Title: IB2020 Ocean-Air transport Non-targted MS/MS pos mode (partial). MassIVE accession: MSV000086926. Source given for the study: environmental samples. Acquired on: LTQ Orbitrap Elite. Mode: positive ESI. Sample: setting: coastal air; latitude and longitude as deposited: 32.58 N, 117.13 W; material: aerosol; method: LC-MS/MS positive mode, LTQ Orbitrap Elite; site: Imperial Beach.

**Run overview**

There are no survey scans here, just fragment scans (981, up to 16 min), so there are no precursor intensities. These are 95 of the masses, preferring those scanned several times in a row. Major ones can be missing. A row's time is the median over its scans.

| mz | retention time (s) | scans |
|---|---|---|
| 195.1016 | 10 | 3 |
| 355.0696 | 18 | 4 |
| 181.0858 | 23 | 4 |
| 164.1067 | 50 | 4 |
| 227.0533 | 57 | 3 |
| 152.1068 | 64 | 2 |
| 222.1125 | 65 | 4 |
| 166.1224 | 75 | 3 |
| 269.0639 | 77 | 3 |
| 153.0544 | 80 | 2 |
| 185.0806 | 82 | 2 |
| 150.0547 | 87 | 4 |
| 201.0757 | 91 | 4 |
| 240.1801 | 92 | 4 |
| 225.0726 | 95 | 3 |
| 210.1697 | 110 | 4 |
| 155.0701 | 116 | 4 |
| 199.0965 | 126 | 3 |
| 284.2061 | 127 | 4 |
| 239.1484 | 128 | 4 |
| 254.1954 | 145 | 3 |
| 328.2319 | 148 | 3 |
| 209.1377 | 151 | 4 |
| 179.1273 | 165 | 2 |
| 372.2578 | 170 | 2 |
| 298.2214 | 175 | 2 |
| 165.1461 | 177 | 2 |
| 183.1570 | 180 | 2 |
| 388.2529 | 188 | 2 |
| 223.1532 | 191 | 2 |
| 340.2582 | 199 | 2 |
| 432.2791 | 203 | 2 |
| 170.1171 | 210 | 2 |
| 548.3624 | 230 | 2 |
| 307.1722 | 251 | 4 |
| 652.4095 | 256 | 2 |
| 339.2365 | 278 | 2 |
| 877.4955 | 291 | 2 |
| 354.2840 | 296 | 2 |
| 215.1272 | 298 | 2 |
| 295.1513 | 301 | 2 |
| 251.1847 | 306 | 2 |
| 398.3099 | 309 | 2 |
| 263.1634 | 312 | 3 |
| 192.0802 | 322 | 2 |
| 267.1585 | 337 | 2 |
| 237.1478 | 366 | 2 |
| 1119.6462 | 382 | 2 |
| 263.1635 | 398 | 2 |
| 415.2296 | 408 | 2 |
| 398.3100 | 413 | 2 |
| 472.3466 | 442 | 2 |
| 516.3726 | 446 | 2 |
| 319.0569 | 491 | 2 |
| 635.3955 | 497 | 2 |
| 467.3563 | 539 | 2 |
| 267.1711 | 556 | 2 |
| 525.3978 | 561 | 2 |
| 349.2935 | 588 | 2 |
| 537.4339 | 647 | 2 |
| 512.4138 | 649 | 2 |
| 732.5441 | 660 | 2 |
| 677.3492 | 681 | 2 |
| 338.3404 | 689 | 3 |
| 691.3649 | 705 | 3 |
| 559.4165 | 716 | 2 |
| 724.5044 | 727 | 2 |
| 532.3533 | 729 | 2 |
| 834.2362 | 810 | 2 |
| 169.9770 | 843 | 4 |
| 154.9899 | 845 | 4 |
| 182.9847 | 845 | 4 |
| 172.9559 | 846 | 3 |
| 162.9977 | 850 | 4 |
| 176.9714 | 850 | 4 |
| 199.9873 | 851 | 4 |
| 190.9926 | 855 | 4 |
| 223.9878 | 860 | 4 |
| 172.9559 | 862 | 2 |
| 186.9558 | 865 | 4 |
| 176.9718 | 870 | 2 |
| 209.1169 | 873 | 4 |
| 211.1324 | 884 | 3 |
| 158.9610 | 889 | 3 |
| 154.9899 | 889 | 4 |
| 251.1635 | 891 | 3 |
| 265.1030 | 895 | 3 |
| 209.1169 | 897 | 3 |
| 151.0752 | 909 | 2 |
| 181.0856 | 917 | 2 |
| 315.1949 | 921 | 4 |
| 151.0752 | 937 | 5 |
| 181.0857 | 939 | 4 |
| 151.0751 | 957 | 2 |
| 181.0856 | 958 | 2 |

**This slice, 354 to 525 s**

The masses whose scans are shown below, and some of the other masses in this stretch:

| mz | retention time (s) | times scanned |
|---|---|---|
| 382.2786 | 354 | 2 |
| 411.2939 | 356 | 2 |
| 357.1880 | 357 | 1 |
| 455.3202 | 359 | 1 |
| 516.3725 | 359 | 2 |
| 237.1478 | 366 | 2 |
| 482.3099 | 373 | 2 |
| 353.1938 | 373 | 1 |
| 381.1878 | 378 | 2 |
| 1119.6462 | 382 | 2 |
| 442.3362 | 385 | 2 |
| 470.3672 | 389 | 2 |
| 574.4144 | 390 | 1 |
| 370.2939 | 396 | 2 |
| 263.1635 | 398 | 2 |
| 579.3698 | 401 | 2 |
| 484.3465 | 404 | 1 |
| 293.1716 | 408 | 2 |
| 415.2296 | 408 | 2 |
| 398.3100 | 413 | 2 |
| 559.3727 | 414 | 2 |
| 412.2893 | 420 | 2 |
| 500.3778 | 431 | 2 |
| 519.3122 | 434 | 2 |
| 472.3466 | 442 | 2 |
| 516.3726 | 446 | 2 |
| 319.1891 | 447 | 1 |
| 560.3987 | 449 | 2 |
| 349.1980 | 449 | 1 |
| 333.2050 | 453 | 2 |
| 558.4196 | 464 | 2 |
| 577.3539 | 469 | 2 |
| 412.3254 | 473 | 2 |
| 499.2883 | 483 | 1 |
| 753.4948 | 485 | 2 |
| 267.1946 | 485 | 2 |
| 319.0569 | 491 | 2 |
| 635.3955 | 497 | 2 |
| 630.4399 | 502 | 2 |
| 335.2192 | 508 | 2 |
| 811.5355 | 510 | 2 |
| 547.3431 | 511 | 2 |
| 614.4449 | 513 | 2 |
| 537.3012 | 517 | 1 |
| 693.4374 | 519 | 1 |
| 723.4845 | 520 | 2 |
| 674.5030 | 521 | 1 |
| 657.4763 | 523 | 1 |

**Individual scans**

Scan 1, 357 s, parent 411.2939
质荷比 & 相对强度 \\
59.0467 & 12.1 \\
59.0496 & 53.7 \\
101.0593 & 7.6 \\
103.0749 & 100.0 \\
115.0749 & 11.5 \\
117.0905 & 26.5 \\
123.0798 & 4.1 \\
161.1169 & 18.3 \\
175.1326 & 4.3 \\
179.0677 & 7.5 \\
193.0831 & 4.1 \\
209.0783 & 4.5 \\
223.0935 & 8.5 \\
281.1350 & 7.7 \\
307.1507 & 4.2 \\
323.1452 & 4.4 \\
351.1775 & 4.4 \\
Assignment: Ion C20H43O8+, likely [M+H]+ of C20H42O8; structure open.
Fragment ions: m/z 59.0496 C3H7O+; m/z 101.0593 C5H9O2+; m/z 103.0749 C5H11O2+; m/z 115.0749 C6H11O2+; m/z 117.0905 C6H13O2+; m/z 123.0798 C8H11O+; m/z 161.1169 C8H17O3+; m/z 175.1326 C9H19O3+

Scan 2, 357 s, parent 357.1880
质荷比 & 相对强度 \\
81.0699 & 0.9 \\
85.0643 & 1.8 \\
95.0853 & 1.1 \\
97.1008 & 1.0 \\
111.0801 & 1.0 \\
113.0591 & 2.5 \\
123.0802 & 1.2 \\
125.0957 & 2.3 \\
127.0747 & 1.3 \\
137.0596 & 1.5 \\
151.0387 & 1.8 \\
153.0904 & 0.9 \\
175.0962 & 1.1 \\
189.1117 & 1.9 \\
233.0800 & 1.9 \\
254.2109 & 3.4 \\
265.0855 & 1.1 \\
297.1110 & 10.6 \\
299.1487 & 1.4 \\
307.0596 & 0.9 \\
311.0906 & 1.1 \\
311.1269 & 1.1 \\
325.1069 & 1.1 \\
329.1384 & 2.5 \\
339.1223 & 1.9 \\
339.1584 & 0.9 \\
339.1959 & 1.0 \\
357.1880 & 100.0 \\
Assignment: By mass alone: 153.0904 C9H13O2+, 137.0596 C8H9O2+, 127.0747 C7H11O2+, 125.0957 C8H13O+, 123.0802 C8H11O+, 113.0591 C6H9O2+, 111.0801 C7H11O+, 97.1008 C7H13+, 95.0853 C7H11+, 85.0643 C5H9O+, 81.0699 C6H9+.

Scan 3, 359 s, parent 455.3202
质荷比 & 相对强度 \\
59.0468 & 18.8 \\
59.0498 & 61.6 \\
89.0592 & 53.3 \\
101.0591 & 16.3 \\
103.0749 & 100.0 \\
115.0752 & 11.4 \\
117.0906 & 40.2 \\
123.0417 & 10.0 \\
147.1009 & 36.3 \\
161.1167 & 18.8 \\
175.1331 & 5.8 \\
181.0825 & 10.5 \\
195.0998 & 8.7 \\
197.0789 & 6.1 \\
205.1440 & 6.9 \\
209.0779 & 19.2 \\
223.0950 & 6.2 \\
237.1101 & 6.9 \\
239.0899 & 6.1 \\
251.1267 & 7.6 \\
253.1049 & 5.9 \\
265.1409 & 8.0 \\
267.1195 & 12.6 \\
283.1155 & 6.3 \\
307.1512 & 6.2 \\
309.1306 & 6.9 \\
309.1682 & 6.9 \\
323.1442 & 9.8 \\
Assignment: Tentative composition C22H47O9+. Another ion of the same compound would help confirm this.
Fragment ions: m/z 59.0498 C3H7O+; m/z 89.0592 C4H9O2+; m/z 101.0591 C5H9O2+; m/z 103.0749 C5H11O2+; m/z 115.0752 C6H11O2+; m/z 117.0906 C6H13O2+; m/z 147.1009 C7H15O3+; m/z 161.1167 C8H17O3+; m/z 175.1331 C9H19O3+; m/z 223.0950 C12H15O4+

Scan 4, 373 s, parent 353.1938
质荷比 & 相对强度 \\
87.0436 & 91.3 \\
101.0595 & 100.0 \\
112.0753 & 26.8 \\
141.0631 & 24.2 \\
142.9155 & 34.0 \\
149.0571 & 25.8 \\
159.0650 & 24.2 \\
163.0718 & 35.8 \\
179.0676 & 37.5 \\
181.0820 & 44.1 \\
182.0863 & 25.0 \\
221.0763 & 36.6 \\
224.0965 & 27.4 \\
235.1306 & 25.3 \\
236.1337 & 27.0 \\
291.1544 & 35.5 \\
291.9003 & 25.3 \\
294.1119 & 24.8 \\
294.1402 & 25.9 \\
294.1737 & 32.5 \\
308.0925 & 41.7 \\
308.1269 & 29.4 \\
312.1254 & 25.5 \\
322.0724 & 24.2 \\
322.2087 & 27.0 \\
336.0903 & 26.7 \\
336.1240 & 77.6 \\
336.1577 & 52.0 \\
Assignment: By mass alone: 159.0650 C7H11O4+, 112.0753 C6H10NO+, 101.0595 C5H9O2+, 87.0436 C4H7O2+.

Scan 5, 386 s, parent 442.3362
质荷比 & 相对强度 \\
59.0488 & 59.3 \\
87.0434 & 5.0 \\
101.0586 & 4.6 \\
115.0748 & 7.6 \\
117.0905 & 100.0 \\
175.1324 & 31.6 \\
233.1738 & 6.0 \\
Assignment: [M+NH4]+ of C21H44O8, probably PPG (7), CC(O)COC(C)COC(C)COC(C)COC(C)COC(C)COC(C)CO. Class: Organooxygen compounds.
Fragment ions: m/z 59.0488 C3H7O+; m/z 87.0434 C4H7O2+; m/z 101.0586 C5H9O2+; m/z 115.0748 C6H11O2+; m/z 117.0905 C6H13O2+; m/z 175.1324 C9H19O3+; m/z 233.1738 C12H25O4+
Chance of each structure for C21H44O8 [M+NH4]+: PPG (7), CC(O)COC(C)COC(C)COC(C)COC(C)COC(C)COC(C)CO, p=0.85; CC(O)COCC(C)OCC(C)OCC(C)OCC(C)OCC(C)OCC(C)O, p=0.03; none of these, p=0.12

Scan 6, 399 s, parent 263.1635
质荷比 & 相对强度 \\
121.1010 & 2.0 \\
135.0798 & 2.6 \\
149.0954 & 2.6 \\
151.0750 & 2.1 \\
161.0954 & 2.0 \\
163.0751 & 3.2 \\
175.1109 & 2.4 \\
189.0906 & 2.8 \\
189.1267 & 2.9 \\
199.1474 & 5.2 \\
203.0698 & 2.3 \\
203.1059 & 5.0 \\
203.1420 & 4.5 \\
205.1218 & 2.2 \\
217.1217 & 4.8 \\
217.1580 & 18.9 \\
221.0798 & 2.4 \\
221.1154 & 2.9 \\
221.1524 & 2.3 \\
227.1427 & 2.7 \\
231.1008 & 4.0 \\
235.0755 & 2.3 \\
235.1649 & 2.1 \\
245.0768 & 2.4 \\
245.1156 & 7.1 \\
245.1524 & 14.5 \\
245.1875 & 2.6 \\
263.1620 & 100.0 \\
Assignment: Ion C16H23O3+, likely [M+H]+ of C16H22O3; structure open.
Fragment ions: m/z 121.1010 C9H13+; m/z 135.0798 C9H11O+; m/z 149.0954 C10H13O+; m/z 151.0750 C9H11O2+; m/z 161.0954 C11H13O+; m/z 163.0751 C10H11O2+; m/z 175.1109 C12H15O+; m/z 189.0906 C12H13O2+; m/z 189.1267 C13H17O+; m/z 199.1474 C15H19+; m/z 203.1059 C13H15O2+; m/z 203.1420 C14H19O+; m/z 205.1218 C13H17O2+; m/z 217.1217 C14H17O2+; m/z 217.1580 C15H21O+; m/z 221.1154 C13H17O3+; m/z 221.1524 C14H21O2+; m/z 227.1427 C16H19O+; m/z 245.1524 C16H21O2+; m/z 263.1620 C16H23O3+ (precursor)

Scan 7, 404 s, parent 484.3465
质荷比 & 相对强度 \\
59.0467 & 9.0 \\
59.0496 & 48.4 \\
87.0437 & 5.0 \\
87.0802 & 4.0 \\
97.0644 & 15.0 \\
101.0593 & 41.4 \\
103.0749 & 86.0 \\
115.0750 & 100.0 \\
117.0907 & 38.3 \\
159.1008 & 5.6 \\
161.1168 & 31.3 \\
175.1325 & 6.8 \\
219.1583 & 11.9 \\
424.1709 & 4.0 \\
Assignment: Ion C23H50NO9+, likely [M+NH4]+ of C23H46O9; structure open.
Fragment ions: m/z 59.0496 C3H7O+; m/z 87.0437 C4H7O2+; m/z 87.0802 C5H11O+; m/z 97.0644 C6H9O+; m/z 101.0593 C5H9O2+; m/z 103.0749 C5H11O2+; m/z 115.0750 C6H11O2+; m/z 117.0907 C6H13O2+; m/z 159.1008 C8H15O3+; m/z 161.1168 C8H17O3+; m/z 175.1325 C9H19O3+; m/z 219.1583 C11H23O4+

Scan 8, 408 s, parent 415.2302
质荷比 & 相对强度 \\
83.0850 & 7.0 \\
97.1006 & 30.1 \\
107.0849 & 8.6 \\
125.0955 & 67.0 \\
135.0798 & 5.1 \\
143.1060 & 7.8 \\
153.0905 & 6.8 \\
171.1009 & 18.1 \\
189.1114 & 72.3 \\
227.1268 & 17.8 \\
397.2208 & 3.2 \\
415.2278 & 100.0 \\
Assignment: Tentative formulas, best first: C21H35O8+ 0.72. Under C21H35O8+: peaks explained: 397.2208 C21H33O7+, 227.1268 C12H19O4+, 189.1114 C9H17O4+, 171.1009 C9H15O3+, 153.0905 C9H13O2+, 143.1060 C8H15O2+, 135.0798 C9H11O+, 125.0955 C8H13O+, 107.0849 C8H11+, 97.1006 C7H13+, 83.0850 C6H11+.

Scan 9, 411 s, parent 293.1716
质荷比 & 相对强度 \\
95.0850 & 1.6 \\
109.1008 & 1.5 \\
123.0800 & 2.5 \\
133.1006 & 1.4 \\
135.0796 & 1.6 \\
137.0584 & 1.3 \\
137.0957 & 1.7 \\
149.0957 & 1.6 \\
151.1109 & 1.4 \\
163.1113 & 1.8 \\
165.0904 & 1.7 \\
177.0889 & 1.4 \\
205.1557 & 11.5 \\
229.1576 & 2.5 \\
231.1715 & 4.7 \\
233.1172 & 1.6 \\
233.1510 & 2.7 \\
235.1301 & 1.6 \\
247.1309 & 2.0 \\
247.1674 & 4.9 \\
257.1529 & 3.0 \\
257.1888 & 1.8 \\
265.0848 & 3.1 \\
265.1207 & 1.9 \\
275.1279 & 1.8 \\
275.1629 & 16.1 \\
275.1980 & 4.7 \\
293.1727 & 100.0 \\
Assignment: Tentative composition C15H26NaO4+. A better scan would help confirm this.

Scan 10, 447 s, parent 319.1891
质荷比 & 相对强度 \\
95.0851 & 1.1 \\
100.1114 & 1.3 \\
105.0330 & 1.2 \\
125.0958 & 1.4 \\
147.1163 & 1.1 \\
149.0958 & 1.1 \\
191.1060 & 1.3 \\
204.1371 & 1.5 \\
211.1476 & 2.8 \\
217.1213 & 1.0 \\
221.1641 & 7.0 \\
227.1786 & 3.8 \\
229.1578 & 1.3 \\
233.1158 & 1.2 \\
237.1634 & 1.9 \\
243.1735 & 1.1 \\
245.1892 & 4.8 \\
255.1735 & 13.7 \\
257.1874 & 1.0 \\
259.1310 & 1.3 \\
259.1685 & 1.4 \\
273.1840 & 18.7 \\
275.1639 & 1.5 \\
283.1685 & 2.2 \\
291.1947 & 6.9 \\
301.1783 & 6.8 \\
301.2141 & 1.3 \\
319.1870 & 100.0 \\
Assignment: Precursor loses H2O to 301.1783, CO to 291.1947, CH2O2 to 273.1840, CH2O2 + H2O to 255.1735. By mass alone: 149.0958 C10H13O+, 147.1163 C11H15+, 125.0958 C8H13O+, 100.1114 C6H14N+, 95.0851 C7H11+.

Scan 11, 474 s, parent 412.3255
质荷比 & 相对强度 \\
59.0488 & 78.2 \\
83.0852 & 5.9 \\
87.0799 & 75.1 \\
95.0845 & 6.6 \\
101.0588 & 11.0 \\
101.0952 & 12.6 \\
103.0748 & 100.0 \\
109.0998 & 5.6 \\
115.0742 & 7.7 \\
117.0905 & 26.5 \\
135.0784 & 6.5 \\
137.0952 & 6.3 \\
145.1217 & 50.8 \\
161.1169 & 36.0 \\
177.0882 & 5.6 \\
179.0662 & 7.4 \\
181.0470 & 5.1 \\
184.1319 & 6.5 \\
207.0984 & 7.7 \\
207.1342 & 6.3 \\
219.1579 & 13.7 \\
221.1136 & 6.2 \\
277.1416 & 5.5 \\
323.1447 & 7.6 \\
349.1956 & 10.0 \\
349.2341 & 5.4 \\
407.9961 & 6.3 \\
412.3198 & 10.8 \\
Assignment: Ion C20H46NO7+, likely [M+NH4]+ of C20H42O7; structure open. Class: Organooxygen compounds.
Fragment ions: m/z 59.0488 C3H7O+; m/z 83.0852 C6H11+; m/z 87.0799 C5H11O+; m/z 95.0845 C7H11+; m/z 101.0588 C5H9O2+; m/z 101.0952 C6H13O+; m/z 103.0748 C5H11O2+; m/z 109.0998 C8H13+; m/z 115.0742 C6H11O2+; m/z 117.0905 C6H13O2+; m/z 137.0952 C9H13O+; m/z 145.1217 C8H17O2+; m/z 161.1169 C8H17O3+; m/z 184.1319 C10H18NO2+; m/z 219.1579 C11H23O4+
Chance of each structure for C20H42O7 [M+NH4]+: CCOCC(C)OCC(C)OCC(C)OCC(C)OCC(C)OCC(C)O, p=0.41; CCOC(C)COC(C)COC(C)COC(C)COC(C)COC(C)CO, p=0.25; none of these, p=0.34

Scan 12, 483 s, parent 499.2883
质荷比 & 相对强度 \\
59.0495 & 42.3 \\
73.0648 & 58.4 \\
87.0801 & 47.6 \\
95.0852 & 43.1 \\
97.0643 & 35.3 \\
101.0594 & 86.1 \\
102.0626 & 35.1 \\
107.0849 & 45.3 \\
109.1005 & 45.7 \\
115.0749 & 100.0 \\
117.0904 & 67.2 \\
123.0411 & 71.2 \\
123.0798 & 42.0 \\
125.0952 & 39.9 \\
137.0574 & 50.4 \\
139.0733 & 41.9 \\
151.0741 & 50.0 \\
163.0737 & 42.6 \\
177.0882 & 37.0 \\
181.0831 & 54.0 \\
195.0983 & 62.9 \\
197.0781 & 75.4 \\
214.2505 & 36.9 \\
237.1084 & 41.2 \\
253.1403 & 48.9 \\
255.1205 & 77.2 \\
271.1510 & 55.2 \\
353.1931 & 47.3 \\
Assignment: By mass alone: 125.0952 C8H13O+, 123.0798 C8H11O+, 117.0904 C6H13O2+, 115.0749 C6H11O2+, 109.1005 C8H13+, 107.0849 C8H11+, 101.0594 C5H9O2+, 97.0643 C6H9O+, 95.0852 C7H11+, 87.0801 C5H11O+, 73.0648 C4H9O+.

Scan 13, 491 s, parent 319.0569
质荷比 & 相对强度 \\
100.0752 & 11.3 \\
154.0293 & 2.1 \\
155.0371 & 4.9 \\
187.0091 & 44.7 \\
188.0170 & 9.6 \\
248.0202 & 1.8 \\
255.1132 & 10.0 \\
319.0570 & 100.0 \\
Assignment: Ion C10H20N2NaO2S3+, likely [M+Na]+ of C10H20N2O2S3; structure open.
Fragment ions: m/z 100.0752 C5H10NO+; m/z 154.0293 C5H9NNaOS+; m/z 188.0170 C5H11NNaOS2+; m/z 248.0202 C7H15NNaOS3+; m/z 255.1132 C10H20N2NaO2S+; m/z 319.0570 C10H20N2NaO2S3+ (precursor)
Chance of each structure for C10H20N2O2S3 [M+Na]+: CCN(CC)C(=O)SSSC(=O)N(CC)CC (in silico), p=0.20; none of these, p=0.80

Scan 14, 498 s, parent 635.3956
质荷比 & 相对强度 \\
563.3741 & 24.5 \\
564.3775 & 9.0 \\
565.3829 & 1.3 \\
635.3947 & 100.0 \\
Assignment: Ion C30H60NaO12+, likely [M+Na]+ of C30H60O12; structure open. Another ion of the same compound would help confirm this.
Fragment ions: m/z 563.3741 C27H56NaO10+; m/z 635.3947 C30H60NaO12+ (precursor)

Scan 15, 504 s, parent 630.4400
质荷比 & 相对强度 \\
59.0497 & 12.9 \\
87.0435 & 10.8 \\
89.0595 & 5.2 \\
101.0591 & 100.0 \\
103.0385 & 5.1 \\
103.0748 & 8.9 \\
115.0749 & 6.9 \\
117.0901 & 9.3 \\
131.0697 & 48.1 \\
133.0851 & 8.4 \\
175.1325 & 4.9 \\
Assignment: Appears at about the same time as scan 14, and together they fit one molecule, C30H60O12, as [M+Na]+ there and [M+NH4]+ here. The ion is then C30H64NO12+.
Fragment ions: m/z 59.0497 C3H7O+; m/z 87.0435 C4H7O2+; m/z 89.0595 C4H9O2+; m/z 101.0591 C5H9O2+; m/z 103.0385 C4H7O3+; m/z 103.0748 C5H11O2+; m/z 115.0749 C6H11O2+; m/z 117.0901 C6H13O2+; m/z 131.0697 C6H11O3+; m/z 133.0851 C6H13O3+; m/z 175.1325 C9H19O3+

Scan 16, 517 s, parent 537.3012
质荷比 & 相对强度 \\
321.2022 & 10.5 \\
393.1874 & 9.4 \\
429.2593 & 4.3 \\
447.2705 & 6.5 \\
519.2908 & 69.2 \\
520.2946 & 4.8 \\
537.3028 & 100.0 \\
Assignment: Ion C27H46NaO9+, likely [M+Na]+ of C27H46O9; structure open.
Fragment ions: m/z 321.2022 C17H30NaO4+; m/z 393.1874 C19H30NaO7+; m/z 429.2593 C24H38NaO5+; m/z 447.2705 C24H40NaO6+; m/z 519.2908 C27H44NaO8+; m/z 537.3028 C27H46NaO9+ (precursor)

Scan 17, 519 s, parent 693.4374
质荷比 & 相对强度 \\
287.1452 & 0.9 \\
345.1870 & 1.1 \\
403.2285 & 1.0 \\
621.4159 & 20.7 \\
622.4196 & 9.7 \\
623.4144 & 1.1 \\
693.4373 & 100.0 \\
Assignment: Ion C33H66NaO13+, likely [M+Na]+ of C33H66O13; structure open. Another ion of the same compound would help confirm this.
Fragment ions: m/z 287.1452 C12H24NaO6+; m/z 345.1870 C15H30NaO7+; m/z 403.2285 C18H36NaO8+; m/z 621.4159 C30H62NaO11+; m/z 693.4373 C33H66NaO13+ (precursor)

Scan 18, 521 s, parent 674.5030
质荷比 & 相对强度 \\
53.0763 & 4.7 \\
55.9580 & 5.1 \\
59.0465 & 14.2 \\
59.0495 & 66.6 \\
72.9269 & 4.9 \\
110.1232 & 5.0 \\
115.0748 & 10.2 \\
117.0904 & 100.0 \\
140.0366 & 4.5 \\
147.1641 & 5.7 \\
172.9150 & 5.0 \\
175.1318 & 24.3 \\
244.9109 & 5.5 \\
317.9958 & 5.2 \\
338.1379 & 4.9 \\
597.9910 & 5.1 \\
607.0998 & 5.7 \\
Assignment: [M+NH4]+ of C33H68O12, probably PPG (11), CC(O)COC(C)COC(C)COC(C)COC(C)COC(C)COC(C)COC(C)COC(C)COC(C)COC(C)CO. Class: Organooxygen compounds. A better scan would help confirm this.
Fragment ions: m/z 59.0495 C3H7O+; m/z 115.0748 C6H11O2+; m/z 117.0904 C6H13O2+; m/z 175.1318 C9H19O3+
Chance of each structure for C33H68O12 [M+NH4]+: PPG (11), CC(O)COC(C)COC(C)COC(C)COC(C)COC(C)COC(C)COC(C)COC(C)COC(C)COC(C)CO, p=0.73; none of these, p=0.27

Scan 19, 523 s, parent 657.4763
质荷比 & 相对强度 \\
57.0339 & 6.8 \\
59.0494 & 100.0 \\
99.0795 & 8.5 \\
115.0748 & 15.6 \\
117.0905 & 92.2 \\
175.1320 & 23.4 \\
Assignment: Appears at about the same time as scan 18, and together they fit one molecule, C33H68O12, as [M+NH4]+ there and [M+H]+ here. C33H68O12, seen as [M+H]+; assigned to PPG (11), CC(O)COC(C)COC(C)COC(C)COC(C)COC(C)COC(C)COC(C)COC(C)COC(C)COC(C)CO. Class: Organooxygen compounds.
Fragment ions: m/z 57.0339 C3H5O+; m/z 59.0494 C3H7O+; m/z 99.0795 C6H11O+; m/z 115.0748 C6H11O2+; m/z 117.0905 C6H13O2+; m/z 175.1320 C9H19O3+
Chance of each structure for C33H68O12 [M+H]+: PPG (11), CC(O)COC(C)COC(C)COC(C)COC(C)COC(C)COC(C)COC(C)COC(C)COC(C)COC(C)CO, p=0.92; none of these, p=0.08

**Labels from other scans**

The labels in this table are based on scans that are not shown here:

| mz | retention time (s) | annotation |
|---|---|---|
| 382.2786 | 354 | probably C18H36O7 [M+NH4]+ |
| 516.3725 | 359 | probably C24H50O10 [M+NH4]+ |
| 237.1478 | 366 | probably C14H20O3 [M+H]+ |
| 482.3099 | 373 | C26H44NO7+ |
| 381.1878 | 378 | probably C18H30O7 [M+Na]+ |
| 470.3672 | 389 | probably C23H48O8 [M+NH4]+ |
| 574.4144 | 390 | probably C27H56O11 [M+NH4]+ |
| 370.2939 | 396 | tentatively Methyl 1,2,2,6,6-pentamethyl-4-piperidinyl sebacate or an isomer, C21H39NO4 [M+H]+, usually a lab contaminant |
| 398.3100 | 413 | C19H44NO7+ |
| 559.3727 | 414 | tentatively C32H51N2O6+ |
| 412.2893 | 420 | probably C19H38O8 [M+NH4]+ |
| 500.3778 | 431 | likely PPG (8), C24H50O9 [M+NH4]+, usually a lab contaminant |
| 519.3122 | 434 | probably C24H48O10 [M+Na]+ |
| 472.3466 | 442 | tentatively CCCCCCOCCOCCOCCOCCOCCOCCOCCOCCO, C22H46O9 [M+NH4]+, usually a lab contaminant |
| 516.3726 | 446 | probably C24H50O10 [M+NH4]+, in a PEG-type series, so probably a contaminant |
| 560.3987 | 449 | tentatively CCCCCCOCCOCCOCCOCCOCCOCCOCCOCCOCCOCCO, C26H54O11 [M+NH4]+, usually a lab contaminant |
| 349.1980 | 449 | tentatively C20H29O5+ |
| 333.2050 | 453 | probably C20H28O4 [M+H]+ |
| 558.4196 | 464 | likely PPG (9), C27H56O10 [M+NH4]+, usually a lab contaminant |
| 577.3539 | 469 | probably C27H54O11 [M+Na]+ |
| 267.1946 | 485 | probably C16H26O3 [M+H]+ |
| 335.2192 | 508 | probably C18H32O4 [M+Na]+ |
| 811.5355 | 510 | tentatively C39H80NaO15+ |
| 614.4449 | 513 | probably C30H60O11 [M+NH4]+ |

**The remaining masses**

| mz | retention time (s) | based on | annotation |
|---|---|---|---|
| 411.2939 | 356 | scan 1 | probably C20H42O8 [M+H]+ |
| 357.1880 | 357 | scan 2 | unknown |
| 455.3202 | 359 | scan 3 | tentatively C22H47O9+ |
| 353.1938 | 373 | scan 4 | unknown |
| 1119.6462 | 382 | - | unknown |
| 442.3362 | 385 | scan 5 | likely PPG (7), C21H44O8 [M+NH4]+, usually a lab contaminant |
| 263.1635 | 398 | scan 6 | probably C16H22O3 [M+H]+ |
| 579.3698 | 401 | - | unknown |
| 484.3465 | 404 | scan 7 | probably C23H46O9 [M+NH4]+ |
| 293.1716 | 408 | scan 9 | tentatively C15H26NaO4+ |
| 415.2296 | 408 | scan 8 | unknown |
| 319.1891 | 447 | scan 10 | unknown |
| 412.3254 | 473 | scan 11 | probably C20H42O7 [M+NH4]+ |
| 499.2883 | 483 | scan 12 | unknown |
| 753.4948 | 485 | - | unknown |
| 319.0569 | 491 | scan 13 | probably C10H20N2O2S3 [M+Na]+ |
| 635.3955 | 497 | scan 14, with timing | probably [M+Na]+ of the molecule that gives 630.4399 (C30H60O12) |
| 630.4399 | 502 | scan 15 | probably C30H60O12 [M+NH4]+ |
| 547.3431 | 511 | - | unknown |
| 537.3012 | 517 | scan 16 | probably C27H46O9 [M+Na]+ |
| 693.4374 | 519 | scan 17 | probably C33H66O13 [M+Na]+ |
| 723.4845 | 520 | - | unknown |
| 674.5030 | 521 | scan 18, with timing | probably [M+NH4]+ of the molecule that gives 657.4763 (PPG (11)), usually a lab contaminant |
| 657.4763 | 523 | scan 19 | PPG (11), C33H68O12 [M+H]+, usually a lab contaminant |

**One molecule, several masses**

- At 502 s, 2 masses probably come from one molecule, C30H60O12: 630.4399 [M+NH4]+ and 635.3955 [M+Na]+.
- At 523 s, 2 masses probably come from one molecule, PPG (11) (C33H68O12), usually a lab contaminant: 657.4763 [M+H]+ and 674.5030 [M+NH4]+.